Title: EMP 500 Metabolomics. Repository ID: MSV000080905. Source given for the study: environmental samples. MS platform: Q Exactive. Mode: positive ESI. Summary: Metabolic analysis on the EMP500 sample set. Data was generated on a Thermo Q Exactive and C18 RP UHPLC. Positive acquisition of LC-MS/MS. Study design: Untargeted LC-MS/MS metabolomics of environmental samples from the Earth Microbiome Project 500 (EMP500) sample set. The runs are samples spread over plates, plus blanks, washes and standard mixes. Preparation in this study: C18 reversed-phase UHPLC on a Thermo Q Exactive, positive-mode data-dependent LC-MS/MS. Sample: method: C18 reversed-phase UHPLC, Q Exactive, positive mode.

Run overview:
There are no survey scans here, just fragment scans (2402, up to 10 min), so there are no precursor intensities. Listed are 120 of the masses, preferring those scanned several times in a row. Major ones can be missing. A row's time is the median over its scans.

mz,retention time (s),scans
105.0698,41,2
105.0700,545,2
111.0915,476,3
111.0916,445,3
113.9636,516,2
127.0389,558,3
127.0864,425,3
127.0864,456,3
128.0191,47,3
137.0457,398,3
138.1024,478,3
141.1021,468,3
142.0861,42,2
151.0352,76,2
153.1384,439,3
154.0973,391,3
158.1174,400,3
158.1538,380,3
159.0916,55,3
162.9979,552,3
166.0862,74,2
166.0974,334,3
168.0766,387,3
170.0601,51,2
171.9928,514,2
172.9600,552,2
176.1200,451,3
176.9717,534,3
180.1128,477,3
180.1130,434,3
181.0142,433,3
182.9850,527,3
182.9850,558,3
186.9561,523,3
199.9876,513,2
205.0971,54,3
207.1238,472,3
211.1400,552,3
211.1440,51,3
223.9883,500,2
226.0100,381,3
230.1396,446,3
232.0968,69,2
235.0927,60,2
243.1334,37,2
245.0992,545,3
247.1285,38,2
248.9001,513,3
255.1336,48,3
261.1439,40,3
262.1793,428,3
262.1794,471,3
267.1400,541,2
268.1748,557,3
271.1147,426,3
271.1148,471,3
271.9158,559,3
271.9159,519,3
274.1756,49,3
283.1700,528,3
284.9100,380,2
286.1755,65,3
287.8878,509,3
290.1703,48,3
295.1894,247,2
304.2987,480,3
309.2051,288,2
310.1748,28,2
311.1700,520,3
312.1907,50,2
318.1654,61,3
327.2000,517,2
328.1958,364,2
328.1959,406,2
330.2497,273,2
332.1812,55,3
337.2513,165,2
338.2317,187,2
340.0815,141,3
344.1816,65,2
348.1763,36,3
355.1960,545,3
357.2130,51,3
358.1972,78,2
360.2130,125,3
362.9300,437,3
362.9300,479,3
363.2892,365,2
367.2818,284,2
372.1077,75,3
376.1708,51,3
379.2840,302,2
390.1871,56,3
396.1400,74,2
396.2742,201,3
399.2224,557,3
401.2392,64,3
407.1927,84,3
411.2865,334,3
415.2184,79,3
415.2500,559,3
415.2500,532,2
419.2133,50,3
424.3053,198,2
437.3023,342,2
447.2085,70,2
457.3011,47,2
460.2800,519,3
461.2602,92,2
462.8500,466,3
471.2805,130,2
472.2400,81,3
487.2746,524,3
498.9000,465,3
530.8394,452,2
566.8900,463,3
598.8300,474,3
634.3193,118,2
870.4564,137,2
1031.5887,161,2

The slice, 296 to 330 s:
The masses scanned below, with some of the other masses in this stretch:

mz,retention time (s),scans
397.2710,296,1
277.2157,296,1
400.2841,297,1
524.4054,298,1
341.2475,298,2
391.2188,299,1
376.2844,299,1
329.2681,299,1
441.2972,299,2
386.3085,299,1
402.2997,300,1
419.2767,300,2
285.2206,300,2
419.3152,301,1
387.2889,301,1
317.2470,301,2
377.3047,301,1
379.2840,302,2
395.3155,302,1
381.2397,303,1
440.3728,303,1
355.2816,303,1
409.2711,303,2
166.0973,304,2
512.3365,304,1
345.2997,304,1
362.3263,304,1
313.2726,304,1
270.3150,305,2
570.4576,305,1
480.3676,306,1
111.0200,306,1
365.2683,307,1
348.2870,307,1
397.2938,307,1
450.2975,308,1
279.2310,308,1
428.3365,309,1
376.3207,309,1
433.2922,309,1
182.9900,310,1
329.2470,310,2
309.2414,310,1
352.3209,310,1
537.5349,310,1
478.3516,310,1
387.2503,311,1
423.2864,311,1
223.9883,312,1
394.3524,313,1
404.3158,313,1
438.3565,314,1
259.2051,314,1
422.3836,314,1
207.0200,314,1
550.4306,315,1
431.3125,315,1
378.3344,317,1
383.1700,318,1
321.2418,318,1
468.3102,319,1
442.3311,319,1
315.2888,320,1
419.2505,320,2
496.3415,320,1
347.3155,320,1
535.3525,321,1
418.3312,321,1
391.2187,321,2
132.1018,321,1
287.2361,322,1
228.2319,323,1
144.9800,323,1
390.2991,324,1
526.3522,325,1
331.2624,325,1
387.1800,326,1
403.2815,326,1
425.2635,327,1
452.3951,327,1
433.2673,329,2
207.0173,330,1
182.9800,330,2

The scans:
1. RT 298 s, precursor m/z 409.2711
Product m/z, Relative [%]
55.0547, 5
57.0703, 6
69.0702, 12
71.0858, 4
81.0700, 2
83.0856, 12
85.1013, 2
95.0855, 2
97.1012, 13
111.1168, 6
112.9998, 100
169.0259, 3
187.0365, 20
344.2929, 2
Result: The ion is C25H38NaO3+. Another ion of the same compound would help confirm this.
Peak formulas, by exact mass:
  55.0547: C4H7+
  57.0703: C4H9+
  69.0702: C5H9+
  71.0858: C5H11+
  83.0856: C6H11+
  97.1012: C7H13+
  111.1168: C8H15+
  187.0365: C9H8NaO3+

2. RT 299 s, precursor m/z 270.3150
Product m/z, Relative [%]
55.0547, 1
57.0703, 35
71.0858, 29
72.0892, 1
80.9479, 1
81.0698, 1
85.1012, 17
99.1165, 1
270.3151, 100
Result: The ion is C18H40N+. Likely class: Organonitrogen compounds.
Peak formulas, by exact mass:
  57.0703: C4H9+
  71.0858: C5H11+
  85.1012: C6H13+
  270.3151: C18H40N+ precursor

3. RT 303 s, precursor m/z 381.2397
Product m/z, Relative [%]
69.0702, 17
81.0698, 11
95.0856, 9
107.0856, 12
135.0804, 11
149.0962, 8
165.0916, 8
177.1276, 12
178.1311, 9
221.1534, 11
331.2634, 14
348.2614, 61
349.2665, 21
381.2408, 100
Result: Tentative composition C23H34NaO3+. Another ion of the same compound would help confirm this.
Peak formulas, by exact mass:
  69.0702: C5H9+
  81.0698: C6H9+
  95.0856: C7H11+
  107.0856: C8H11+
  135.0804: C9H11O+
  149.0962: C10H13O+
  165.0916: C10H13O2+
  177.1276: C12H17O+
  221.1534: C14H21O2+
  381.2408: C23H34NaO3+ precursor

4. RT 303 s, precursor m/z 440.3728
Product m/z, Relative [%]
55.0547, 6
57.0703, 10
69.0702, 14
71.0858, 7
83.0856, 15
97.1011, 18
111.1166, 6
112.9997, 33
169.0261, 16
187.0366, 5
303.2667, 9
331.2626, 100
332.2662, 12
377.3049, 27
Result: The ion is C26H50NO4+. This scan alone may not settle the call. Some main peaks are unassigned, so the spectrum may be mixed.

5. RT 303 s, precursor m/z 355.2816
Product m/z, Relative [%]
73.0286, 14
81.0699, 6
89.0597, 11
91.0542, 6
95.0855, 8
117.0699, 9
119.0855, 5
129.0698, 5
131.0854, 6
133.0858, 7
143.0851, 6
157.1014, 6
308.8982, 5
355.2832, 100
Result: Likely formula C21H38O4 ([M+H]+, ion C21H39O4+). This scan alone may not settle the call.
Peak formulas, by exact mass:
  73.0286: C3H5O2+
  81.0699: C6H9+
  91.0542: C7H7+
  95.0855: C7H11+
  117.0699: C9H9+
  119.0855: C9H11+
  129.0698: C10H9+
  131.0854: C10H11+
  143.0851: C11H11+
  157.1014: C12H13+
  355.2832: C21H39O4+ precursor

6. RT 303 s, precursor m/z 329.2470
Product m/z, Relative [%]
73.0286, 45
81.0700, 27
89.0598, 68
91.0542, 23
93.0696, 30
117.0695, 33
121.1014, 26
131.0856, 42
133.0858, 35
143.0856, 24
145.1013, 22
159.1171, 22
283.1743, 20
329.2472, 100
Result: The ion is C22H33O2+.
Peak formulas, by exact mass:
  73.0286: C3H5O2+
  81.0700: C6H9+
  91.0542: C7H7+
  93.0696: C7H9+
  117.0695: C9H9+
  121.1014: C9H13+
  131.0856: C10H11+
  143.0856: C11H11+
  145.1013: C11H13+
  159.1171: C12H15+
  329.2472: C22H33O2+ precursor

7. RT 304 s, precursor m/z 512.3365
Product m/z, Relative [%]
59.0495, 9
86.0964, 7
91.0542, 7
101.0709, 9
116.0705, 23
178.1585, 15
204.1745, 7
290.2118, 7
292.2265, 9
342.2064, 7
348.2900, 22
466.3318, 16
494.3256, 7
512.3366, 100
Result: The ion is C31H46NO5+. This scan alone may not settle the call.
Peak formulas, by exact mass:
  59.0495: C3H7O+
  86.0964: C5H12N+
  91.0542: C7H7+
  116.0705: C5H10NO2+
  178.1585: C12H20N+
  204.1745: C14H22N+
  290.2118: C18H28NO2+
  292.2265: C18H30NO2+
  342.2064: C21H28NO3+
  348.2900: C22H38NO2+
  466.3318: C30H44NO3+ (CH2O2 lost)
  494.3256: C31H44NO4+ (H2O lost)
  512.3366: C31H46NO5+ precursor

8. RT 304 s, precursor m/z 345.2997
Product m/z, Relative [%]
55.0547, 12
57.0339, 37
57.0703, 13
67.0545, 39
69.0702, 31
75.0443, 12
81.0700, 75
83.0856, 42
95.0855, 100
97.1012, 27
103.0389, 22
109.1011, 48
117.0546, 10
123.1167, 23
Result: Likely formula C20H40O4 ([M+H]+, ion C20H41O4+). Likely class: Glycerolipids.
Ranked candidates for C20H40O4 [M+H]+:
  3-[(Z)-2-methoxyhexadec-4-enoxy]propane-1,2-diol, CCCCCCCCCCCC=CCC(COCC(O)CO)OC 0.24
  something else 0.76
Peak formulas, by exact mass:
  55.0547: C4H7+
  57.0339: C3H5O+
  57.0703: C4H9+
  67.0545: C5H7+
  69.0702: C5H9+
  75.0443: C3H7O2+
  81.0700: C6H9+
  83.0856: C6H11+
  95.0855: C7H11+
  97.1012: C7H13+
  103.0389: C4H7O3+
  109.1011: C8H13+
  117.0546: C5H9O3+
  123.1167: C9H15+

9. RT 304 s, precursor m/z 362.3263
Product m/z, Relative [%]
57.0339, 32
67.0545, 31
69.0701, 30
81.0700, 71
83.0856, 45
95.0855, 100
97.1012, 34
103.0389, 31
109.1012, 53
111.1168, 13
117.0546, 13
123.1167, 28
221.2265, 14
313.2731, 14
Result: Elutes with scan 8, and together they fit one molecule, C20H40O4, as [M+H]+ there and [M+NH4]+ here. So this ion is probably C20H44NO4+.
Peak formulas, by exact mass:
  57.0339: C3H5O+
  67.0545: C5H7+
  69.0701: C5H9+
  81.0700: C6H9+
  83.0856: C6H11+
  95.0855: C7H11+
  97.1012: C7H13+
  103.0389: C4H7O3+
  109.1012: C8H13+
  111.1168: C8H15+
  117.0546: C5H9O3+
  123.1167: C9H15+
  313.2731: C19H37O3+

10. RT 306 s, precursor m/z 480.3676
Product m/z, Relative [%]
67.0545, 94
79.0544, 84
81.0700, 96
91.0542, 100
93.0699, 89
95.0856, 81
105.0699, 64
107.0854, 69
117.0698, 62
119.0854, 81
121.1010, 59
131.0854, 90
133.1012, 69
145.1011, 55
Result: The ion is C28H50NO5+.
Peak formulas, by exact mass:
  67.0545: C5H7+
  79.0544: C6H7+
  81.0700: C6H9+
  91.0542: C7H7+
  93.0699: C7H9+
  95.0856: C7H11+
  105.0699: C8H9+
  107.0854: C8H11+
  117.0698: C9H9+
  119.0854: C9H11+
  121.1010: C9H13+
  131.0854: C10H11+
  133.1012: C10H13+
  145.1011: C11H13+

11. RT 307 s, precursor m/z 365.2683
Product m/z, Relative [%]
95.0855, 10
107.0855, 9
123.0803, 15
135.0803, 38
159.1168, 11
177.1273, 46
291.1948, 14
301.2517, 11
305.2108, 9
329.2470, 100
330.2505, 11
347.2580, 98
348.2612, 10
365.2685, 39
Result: Likely formula C22H36O4 ([M+H]+, ion C22H37O4+).
Peak formulas, by exact mass:
  95.0855: C7H11+
  107.0855: C8H11+
  123.0803: C8H11O+
  135.0803: C9H11O+
  159.1168: C12H15+
  177.1273: C12H17O+
  291.1948: C18H27O3+ (C4H10O lost)
  301.2517: C21H33O+ (CH2O2 + H2O lost)
  305.2108: C19H29O3+ (C3H8O lost)
  329.2470: C22H33O2+ (2 H2O lost)
  347.2580: C22H35O3+ (H2O lost)
  365.2685: C22H37O4+ precursor

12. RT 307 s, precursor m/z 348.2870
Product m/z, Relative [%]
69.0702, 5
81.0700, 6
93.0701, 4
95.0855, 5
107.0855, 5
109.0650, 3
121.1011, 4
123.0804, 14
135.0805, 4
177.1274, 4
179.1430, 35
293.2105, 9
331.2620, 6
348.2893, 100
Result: The ion is C22H38NO2+.
Peak formulas, by exact mass:
  69.0702: C5H9+
  81.0700: C6H9+
  93.0701: C7H9+
  95.0855: C7H11+
  107.0855: C8H11+
  109.0650: C7H9O+
  121.1011: C9H13+
  123.0804: C8H11O+
  135.0805: C9H11O+
  177.1274: C12H17O+
  179.1430: C12H19O+
  331.2620: C22H35O2+ (NH3 lost)
  348.2893: C22H38NO2+ precursor

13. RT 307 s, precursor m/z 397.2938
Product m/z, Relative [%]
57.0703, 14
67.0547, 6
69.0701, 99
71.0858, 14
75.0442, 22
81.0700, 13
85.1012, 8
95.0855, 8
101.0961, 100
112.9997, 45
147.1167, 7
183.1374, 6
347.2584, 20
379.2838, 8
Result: Likely formula C23H40O5 ([M+H]+, ion C23H41O5+).
Peak formulas, by exact mass:
  57.0703: C4H9+
  67.0547: C5H7+
  69.0701: C5H9+
  71.0858: C5H11+
  75.0442: C3H7O2+
  81.0700: C6H9+
  85.1012: C6H13+
  95.0855: C7H11+
  101.0961: C6H13O+
  147.1167: C11H15+
  183.1374: C11H19O2+
  347.2584: C22H35O3+
  379.2838: C23H39O4+ (H2O lost)

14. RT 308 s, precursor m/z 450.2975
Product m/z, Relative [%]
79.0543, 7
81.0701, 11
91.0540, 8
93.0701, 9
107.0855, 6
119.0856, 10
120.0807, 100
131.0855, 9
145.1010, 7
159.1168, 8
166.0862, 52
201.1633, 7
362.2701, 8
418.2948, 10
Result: [M+H]+ of C29H39NO3. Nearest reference: FA 20:5 amide of phenylalanine; the fit is partial. (N-acyl amide).
Peak formulas, by exact mass:
  79.0543: C6H7+
  81.0701: C6H9+
  91.0540: C7H7+
  93.0701: C7H9+
  107.0855: C8H11+
  119.0856: C9H11+
  120.0807: C8H10N+
  131.0855: C10H11+
  145.1010: C11H13+
  159.1168: C12H15+
  166.0862: C9H12NO2+
  201.1633: C15H21+

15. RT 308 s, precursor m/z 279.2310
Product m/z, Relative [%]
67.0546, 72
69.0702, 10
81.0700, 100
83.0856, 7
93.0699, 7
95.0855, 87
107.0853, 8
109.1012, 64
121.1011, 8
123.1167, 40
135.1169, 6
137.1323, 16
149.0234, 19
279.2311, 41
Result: The ion is C18H31O2+. Likely class: Fatty Acyls.
Peak formulas, by exact mass:
  67.0546: C5H7+
  69.0702: C5H9+
  81.0700: C6H9+
  83.0856: C6H11+
  93.0699: C7H9+
  95.0855: C7H11+
  107.0853: C8H11+
  109.1012: C8H13+
  121.1011: C9H13+
  123.1167: C9H15+
  135.1169: C10H15+
  137.1323: C10H17+
  279.2311: C18H31O2+ precursor

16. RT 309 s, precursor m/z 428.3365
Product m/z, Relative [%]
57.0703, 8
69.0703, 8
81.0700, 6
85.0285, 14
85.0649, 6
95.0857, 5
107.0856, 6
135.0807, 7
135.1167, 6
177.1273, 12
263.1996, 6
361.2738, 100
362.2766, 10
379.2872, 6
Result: Likely formula C24H42O5 ([M+NH4]+, ion C24H46NO5+).
Peak formulas, by exact mass:
  57.0703: C4H9+
  69.0703: C5H9+
  81.0700: C6H9+
  85.0285: C4H5O2+
  85.0649: C5H9O+
  95.0857: C7H11+
  107.0856: C8H11+
  135.0807: C9H11O+
  135.1167: C10H15+
  177.1273: C12H17O+
  361.2738: C23H37O3+

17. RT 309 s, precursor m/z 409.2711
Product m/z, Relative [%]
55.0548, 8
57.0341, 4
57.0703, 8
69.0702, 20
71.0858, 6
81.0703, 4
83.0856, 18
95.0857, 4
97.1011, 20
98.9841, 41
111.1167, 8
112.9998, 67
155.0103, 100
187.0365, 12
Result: The ion is C25H38NaO3+. Another ion of the same compound would help confirm this.
Peak formulas, by exact mass:
  55.0548: C4H7+
  57.0341: C3H5O+
  57.0703: C4H9+
  69.0702: C5H9+
  71.0858: C5H11+
  81.0703: C6H9+
  83.0856: C6H11+
  95.0857: C7H11+
  97.1011: C7H13+
  111.1167: C8H15+
  187.0365: C9H8NaO3+

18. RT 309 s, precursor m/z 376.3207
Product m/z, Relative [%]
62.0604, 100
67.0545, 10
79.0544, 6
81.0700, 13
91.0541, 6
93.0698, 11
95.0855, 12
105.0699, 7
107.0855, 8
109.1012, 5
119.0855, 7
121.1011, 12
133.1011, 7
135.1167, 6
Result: Lipid: NAE 22:4 (C24H41NO2, [M+H]+).
Peak formulas, by exact mass:
  62.0604: C2H8NO+
  67.0545: C5H7+
  79.0544: C6H7+
  81.0700: C6H9+
  91.0541: C7H7+
  93.0698: C7H9+
  95.0855: C7H11+
  105.0699: C8H9+
  107.0855: C8H11+
  109.1012: C8H13+
  119.0855: C9H11+
  121.1011: C9H13+
  133.1011: C10H13+
  135.1167: C10H15+

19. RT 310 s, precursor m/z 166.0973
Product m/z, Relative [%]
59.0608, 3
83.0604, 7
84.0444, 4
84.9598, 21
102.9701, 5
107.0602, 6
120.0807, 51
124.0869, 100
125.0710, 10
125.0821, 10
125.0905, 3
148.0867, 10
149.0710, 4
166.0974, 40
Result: Likely formula C8H11N3O ([M+H]+, ion C8H12N3O+).
Peak formulas, by exact mass:
  83.0604: C4H7N2+ (C4H5NO lost)
  84.0444: C4H6NO+ (C4H6N2 lost)
  107.0602: C6H7N2+ (C2H5NO lost)
  124.0869: C6H10N3+ (C2H2O lost)
  125.0710: C6H9N2O+ (C2H3N lost)
  148.0867: C8H10N3+ (H2O lost)
  149.0710: C8H9N2O+ (NH3 lost)
  166.0974: C8H12N3O+ precursor

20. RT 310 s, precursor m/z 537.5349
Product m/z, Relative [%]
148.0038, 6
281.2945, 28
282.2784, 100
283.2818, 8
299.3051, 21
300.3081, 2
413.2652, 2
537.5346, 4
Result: Tentatively N-[2-(hexadecanoylamino)ethyl]hexadecanamide, CCCCCCCCCCCCCCCC(=O)NCCNC(=O)CCCCCCCCCCCCCCC or a related isomer (C34H68N2O2, [M+H]+). Likely class: Fatty Acyls.
Peak formulas, by exact mass:
  281.2945: C18H37N2+
  282.2784: C18H36NO+
  299.3051: C18H39N2O+
  537.5346: C34H69N2O2+ precursor

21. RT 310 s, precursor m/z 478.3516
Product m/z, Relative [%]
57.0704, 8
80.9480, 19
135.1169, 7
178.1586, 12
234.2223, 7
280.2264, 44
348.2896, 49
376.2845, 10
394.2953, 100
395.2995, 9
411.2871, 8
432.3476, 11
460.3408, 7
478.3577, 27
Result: Tentative composition C28H48NO5+.
Peak formulas, by exact mass:
  57.0704: C4H9+
  135.1169: C10H15+
  178.1586: C12H20N+
  234.2223: C16H28N+
  280.2264: C17H30NO2+
  348.2896: C22H38NO2+
  376.2845: C23H38NO3+
  394.2953: C23H40NO4+ (C5H8O lost)
  432.3476: C27H46NO3+ (CH2O2 lost)
  460.3408: C28H46NO4+ (H2O lost)
  478.3577: C28H48NO5+ precursor

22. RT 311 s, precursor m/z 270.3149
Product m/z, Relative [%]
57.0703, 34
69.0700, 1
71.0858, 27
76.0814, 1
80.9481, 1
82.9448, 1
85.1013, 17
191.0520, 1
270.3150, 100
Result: The ion is C18H40N+. Likely class: Organonitrogen compounds.
Peak formulas, by exact mass:
  57.0703: C4H9+
  71.0858: C5H11+
  85.1013: C6H13+
  270.3150: C18H40N+ precursor

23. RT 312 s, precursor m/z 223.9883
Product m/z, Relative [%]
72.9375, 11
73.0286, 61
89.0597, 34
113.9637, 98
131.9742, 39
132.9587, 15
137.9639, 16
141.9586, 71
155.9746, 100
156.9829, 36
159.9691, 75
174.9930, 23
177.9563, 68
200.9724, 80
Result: Likely inorganic or metal-containing ion.

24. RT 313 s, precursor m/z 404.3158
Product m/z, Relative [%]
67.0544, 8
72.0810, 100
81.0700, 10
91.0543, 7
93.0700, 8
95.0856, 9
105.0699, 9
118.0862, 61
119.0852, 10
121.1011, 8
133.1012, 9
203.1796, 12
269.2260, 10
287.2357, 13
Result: Likely formula C25H41NO3 ([M+H]+, ion C25H42NO3+). Likely class: Carboxylic acids and derivatives.
Peak formulas, by exact mass:
  67.0544: C5H7+
  72.0810: C4H10N+
  81.0700: C6H9+
  91.0543: C7H7+
  93.0700: C7H9+
  95.0856: C7H11+
  105.0699: C8H9+
  118.0862: C5H12NO2+
  119.0852: C9H11+
  121.1011: C9H13+
  133.1012: C10H13+
  203.1796: C15H23+
  269.2260: C20H29+
  287.2357: C20H31O+

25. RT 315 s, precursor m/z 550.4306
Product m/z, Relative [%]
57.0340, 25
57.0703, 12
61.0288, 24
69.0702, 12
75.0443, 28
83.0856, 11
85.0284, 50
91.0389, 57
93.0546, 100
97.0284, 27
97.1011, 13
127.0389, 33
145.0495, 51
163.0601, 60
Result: Likely formula C29H56O8 ([M+NH4]+, ion C29H60NO8+).
Ranked candidates for C29H56O8 [M+NH4]+:
  CC(=CCOCC(O)COC1OC(CO)C(O)C(O)C1O)CCCC(C)CCCC(C)CCCC(C)C (in silico) 0.16
  CC(=CCOCC(CO)OC1OC(CO)C(O)C(O)C1O)CCCC(C)CCCC(C)CCCC(C)C (in silico) 0.04
  something else 0.80
Peak formulas, by exact mass:
  57.0340: C3H5O+
  57.0703: C4H9+
  61.0288: C2H5O2+
  69.0702: C5H9+
  75.0443: C3H7O2+
  83.0856: C6H11+
  85.0284: C4H5O2+
  91.0389: C3H7O3+
  93.0546: C3H9O3+
  97.0284: C5H5O2+
  97.1011: C7H13+
  127.0389: C6H7O3+
  145.0495: C6H9O4+
  163.0601: C6H11O5+

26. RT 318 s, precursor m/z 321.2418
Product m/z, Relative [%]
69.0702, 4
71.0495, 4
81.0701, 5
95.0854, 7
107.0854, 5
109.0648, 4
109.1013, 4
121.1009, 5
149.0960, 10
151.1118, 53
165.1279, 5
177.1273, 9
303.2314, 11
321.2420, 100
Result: The ion is C20H33O3+.
Ranked candidates for C20H32O3 [M+H]+:
  12,15-Epoxy-13,14-dimethyloctadeca-12,14,16-trienoic acid, CC=Cc1oc(CCCCCCCCCCC(=O)O)c(C)c1C 0.44
  6-Oxocativic acid, CC1=CC(=O)C2C(C)(C)CCCC2(C)C1CCC(C)CC(=O)O 0.07
  something else 0.49
Peak formulas, by exact mass:
  69.0702: C5H9+
  71.0495: C4H7O+
  81.0701: C6H9+
  95.0854: C7H11+
  107.0854: C8H11+
  109.0648: C7H9O+
  109.1013: C8H13+
  121.1009: C9H13+
  149.0960: C10H13O+
  151.1118: C10H15O+
  165.1279: C11H17O+
  177.1273: C12H17O+
  303.2314: C20H31O2+ (H2O lost)
  321.2420: C20H33O3+ precursor

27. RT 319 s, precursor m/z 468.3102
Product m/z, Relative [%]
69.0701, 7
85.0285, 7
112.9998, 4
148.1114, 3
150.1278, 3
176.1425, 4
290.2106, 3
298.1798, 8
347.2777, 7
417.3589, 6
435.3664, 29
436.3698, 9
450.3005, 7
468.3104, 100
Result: Neutral losses: H2O to 450.3005. Low-mass fragments fit 150.1278 C10H16N+, 148.1114 C10H14N+, 85.0285 C4H5O2+, 69.0701 C5H9+.

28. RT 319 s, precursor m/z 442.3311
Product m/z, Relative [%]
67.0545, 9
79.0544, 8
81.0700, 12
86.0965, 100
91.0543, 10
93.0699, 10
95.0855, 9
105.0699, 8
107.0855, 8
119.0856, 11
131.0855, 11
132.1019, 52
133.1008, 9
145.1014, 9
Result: Likely formula C28H43NO3 ([M+H]+, ion C28H44NO3+). Likely class: Carboxylic acids and derivatives.
Peak formulas, by exact mass:
  67.0545: C5H7+
  79.0544: C6H7+
  81.0700: C6H9+
  86.0965: C5H12N+
  91.0543: C7H7+
  93.0699: C7H9+
  95.0855: C7H11+
  105.0699: C8H9+
  107.0855: C8H11+
  119.0856: C9H11+
  131.0855: C10H11+
  132.1019: C6H14NO2+
  133.1008: C10H13+
  145.1014: C11H13+

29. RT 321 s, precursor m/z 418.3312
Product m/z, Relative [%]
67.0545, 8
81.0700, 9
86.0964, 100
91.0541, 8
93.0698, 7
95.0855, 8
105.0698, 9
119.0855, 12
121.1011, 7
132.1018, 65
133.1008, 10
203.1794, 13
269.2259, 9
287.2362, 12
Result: Likely formula C26H43NO3 ([M+H]+, ion C26H44NO3+). Likely class: Carboxylic acids and derivatives.
Peak formulas, by exact mass:
  67.0545: C5H7+
  81.0700: C6H9+
  86.0964: C5H12N+
  91.0541: C7H7+
  93.0698: C7H9+
  95.0855: C7H11+
  105.0698: C8H9+
  119.0855: C9H11+
  121.1011: C9H13+
  132.1018: C6H14NO2+
  133.1008: C10H13+
  203.1794: C15H23+
  269.2259: C20H29+
  287.2362: C20H31O+

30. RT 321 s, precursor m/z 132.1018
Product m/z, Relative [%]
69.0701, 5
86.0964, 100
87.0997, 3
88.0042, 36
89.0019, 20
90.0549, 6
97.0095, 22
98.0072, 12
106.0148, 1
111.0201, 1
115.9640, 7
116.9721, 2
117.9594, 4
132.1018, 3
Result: Likely formula C6H13NO2 ([M+H]+, ion C6H14NO2+). Likely class: Carboxylic acids and derivatives.
Ranked candidates for C6H13NO2 [M+H]+:
  Leucine, CC(C)CC(N)C(=O)O 0.13
  Isoleucine, CCC(C)C(N)C(=O)O 0.06
  Norleucine, CCCCC(N)C(=O)O 0.04
  something else 0.77
Peak formulas, by exact mass:
  69.0701: C5H9+ (CH5NO2 lost)
  86.0964: C5H12N+ (CH2O2 lost)
  90.0549: C3H8NO2+ (C3H6 lost)
  132.1018: C6H14NO2+ precursor

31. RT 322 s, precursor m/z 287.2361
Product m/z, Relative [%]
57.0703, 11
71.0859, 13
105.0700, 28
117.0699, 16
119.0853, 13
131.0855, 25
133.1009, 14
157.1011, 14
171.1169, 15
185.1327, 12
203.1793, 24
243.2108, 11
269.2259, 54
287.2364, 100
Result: The ion is C20H31O+.
Peak formulas, by exact mass:
  57.0703: C4H9+
  71.0859: C5H11+
  105.0700: C8H9+
  117.0699: C9H9+
  119.0853: C9H11+
  131.0855: C10H11+
  133.1009: C10H13+
  157.1011: C12H13+
  171.1169: C13H15+
  185.1327: C14H17+
  203.1793: C15H23+ (C5H8O lost)
  243.2108: C18H27+ (C2H4O lost)
  269.2259: C20H29+ (H2O lost)
  287.2364: C20H31O+ precursor

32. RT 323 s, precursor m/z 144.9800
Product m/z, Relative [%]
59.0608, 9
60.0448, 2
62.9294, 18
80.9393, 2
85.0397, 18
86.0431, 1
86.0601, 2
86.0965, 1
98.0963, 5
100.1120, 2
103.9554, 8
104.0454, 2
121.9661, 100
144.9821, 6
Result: Likely inorganic or metal-containing ion. This scan alone may not settle the call.

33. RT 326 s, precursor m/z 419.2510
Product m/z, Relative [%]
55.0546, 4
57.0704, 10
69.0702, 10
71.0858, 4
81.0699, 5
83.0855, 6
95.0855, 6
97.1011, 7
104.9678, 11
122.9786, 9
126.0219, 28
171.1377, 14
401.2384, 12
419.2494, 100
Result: Low-mass fragments fit 97.1011 C7H13+, 95.0855 C7H11+, 83.0855 C6H11+, 81.0699 C6H9+, 71.0858 C5H11+, 69.0702 C5H9+, 57.0704 C4H9+, 55.0546 C4H7+.

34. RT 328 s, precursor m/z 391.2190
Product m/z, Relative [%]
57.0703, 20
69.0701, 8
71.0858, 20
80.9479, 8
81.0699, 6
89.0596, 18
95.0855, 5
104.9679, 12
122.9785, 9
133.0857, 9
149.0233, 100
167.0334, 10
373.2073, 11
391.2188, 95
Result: Low-mass fragments fit 95.0855 C7H11+, 89.0596 C4H9O2+, 81.0699 C6H9+, 71.0858 C5H11+, 69.0701 C5H9+, 57.0703 C4H9+. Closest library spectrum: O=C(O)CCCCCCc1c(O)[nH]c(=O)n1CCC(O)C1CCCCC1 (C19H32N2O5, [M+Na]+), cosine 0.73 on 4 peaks; too weak to name it.

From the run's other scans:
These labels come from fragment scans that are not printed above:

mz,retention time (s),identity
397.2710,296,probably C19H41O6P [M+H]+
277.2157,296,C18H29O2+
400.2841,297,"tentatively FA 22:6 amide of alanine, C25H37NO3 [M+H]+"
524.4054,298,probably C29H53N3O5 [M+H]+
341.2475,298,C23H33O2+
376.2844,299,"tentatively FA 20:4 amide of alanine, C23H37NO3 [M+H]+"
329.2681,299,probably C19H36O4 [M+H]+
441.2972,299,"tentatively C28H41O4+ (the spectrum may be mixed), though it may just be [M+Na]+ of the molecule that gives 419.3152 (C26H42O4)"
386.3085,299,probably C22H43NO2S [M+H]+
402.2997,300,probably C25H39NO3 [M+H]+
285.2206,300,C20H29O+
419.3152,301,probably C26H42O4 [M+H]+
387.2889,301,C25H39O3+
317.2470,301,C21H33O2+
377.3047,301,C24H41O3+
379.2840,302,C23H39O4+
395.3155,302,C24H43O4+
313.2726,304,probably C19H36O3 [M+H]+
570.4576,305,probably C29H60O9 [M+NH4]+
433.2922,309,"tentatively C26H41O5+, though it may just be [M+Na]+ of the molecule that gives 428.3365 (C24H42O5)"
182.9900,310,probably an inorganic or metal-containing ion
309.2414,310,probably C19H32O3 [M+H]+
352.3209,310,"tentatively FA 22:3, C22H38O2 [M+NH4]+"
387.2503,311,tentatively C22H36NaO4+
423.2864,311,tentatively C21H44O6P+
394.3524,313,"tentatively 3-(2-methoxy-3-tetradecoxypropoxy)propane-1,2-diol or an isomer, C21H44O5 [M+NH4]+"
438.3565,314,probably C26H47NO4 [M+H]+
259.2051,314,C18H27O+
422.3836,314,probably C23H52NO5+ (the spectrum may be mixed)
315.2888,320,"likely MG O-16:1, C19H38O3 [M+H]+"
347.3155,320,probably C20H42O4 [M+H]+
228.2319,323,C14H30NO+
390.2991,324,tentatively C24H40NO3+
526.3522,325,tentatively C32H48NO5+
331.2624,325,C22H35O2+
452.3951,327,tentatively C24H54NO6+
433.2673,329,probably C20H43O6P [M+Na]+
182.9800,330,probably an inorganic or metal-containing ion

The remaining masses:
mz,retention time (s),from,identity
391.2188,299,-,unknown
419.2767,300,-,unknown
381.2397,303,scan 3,tentatively C23H34NaO3+
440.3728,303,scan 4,probably C26H50NO4+ (the spectrum may be mixed)
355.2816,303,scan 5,probably C21H38O4 [M+H]+
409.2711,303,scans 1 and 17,probably C25H38NaO3+
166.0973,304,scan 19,probably C8H11N3O [M+H]+
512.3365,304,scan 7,probably C31H46NO5+
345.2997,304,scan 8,probably C20H40O4 [M+H]+
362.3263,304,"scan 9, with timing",probably [M+NH4]+ of the molecule that gives 345.2997 (C20H40O4)
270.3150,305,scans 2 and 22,C18H40N+
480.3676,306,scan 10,C28H50NO5+
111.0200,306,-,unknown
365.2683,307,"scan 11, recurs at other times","probably C22H36O4 [M+H]+ (perhaps background, or a peak's tail)"
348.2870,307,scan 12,C22H38NO2+
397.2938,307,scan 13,probably C23H40O5 [M+H]+
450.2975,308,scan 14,"tentatively FA 20:5 amide of phenylalanine or an isomer, C29H39NO3 [M+H]+"
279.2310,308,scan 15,C18H31O2+
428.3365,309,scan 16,probably C24H42O5 [M+NH4]+
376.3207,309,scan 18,"NAE 22:4, C24H41NO2 [M+H]+"
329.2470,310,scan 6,C22H33O2+
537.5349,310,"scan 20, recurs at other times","tentatively N-[2-(hexadecanoylamino)ethyl]hexadecanamide or an isomer, C34H68N2O2 [M+H]+, usually a lab contaminant (perhaps background, or a peak's tail)"
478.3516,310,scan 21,tentatively C28H48NO5+
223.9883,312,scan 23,probably an inorganic or metal-containing ion
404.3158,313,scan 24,probably C25H41NO3 [M+H]+
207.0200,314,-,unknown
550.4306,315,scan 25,probably C29H56O8 [M+NH4]+
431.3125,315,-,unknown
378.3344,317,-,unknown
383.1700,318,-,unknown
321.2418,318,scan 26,C20H33O3+
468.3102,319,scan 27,unknown
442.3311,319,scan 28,probably C28H43NO3 [M+H]+
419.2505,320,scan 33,unknown
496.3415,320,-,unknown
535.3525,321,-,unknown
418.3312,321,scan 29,probably C26H43NO3 [M+H]+
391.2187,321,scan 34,unknown
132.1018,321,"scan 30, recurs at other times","probably C6H13NO2 [M+H]+ (perhaps background, or a peak's tail)"
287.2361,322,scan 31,C20H31O+
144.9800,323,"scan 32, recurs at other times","probably an inorganic or metal-containing ion (perhaps background, or a peak's tail)"
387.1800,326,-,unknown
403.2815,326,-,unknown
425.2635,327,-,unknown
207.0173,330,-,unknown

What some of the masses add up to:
- At 304 s, 2 masses probably come from one molecule, C20H40O4: 345.2997 [M+H]+ and 362.3263 [M+NH4]+.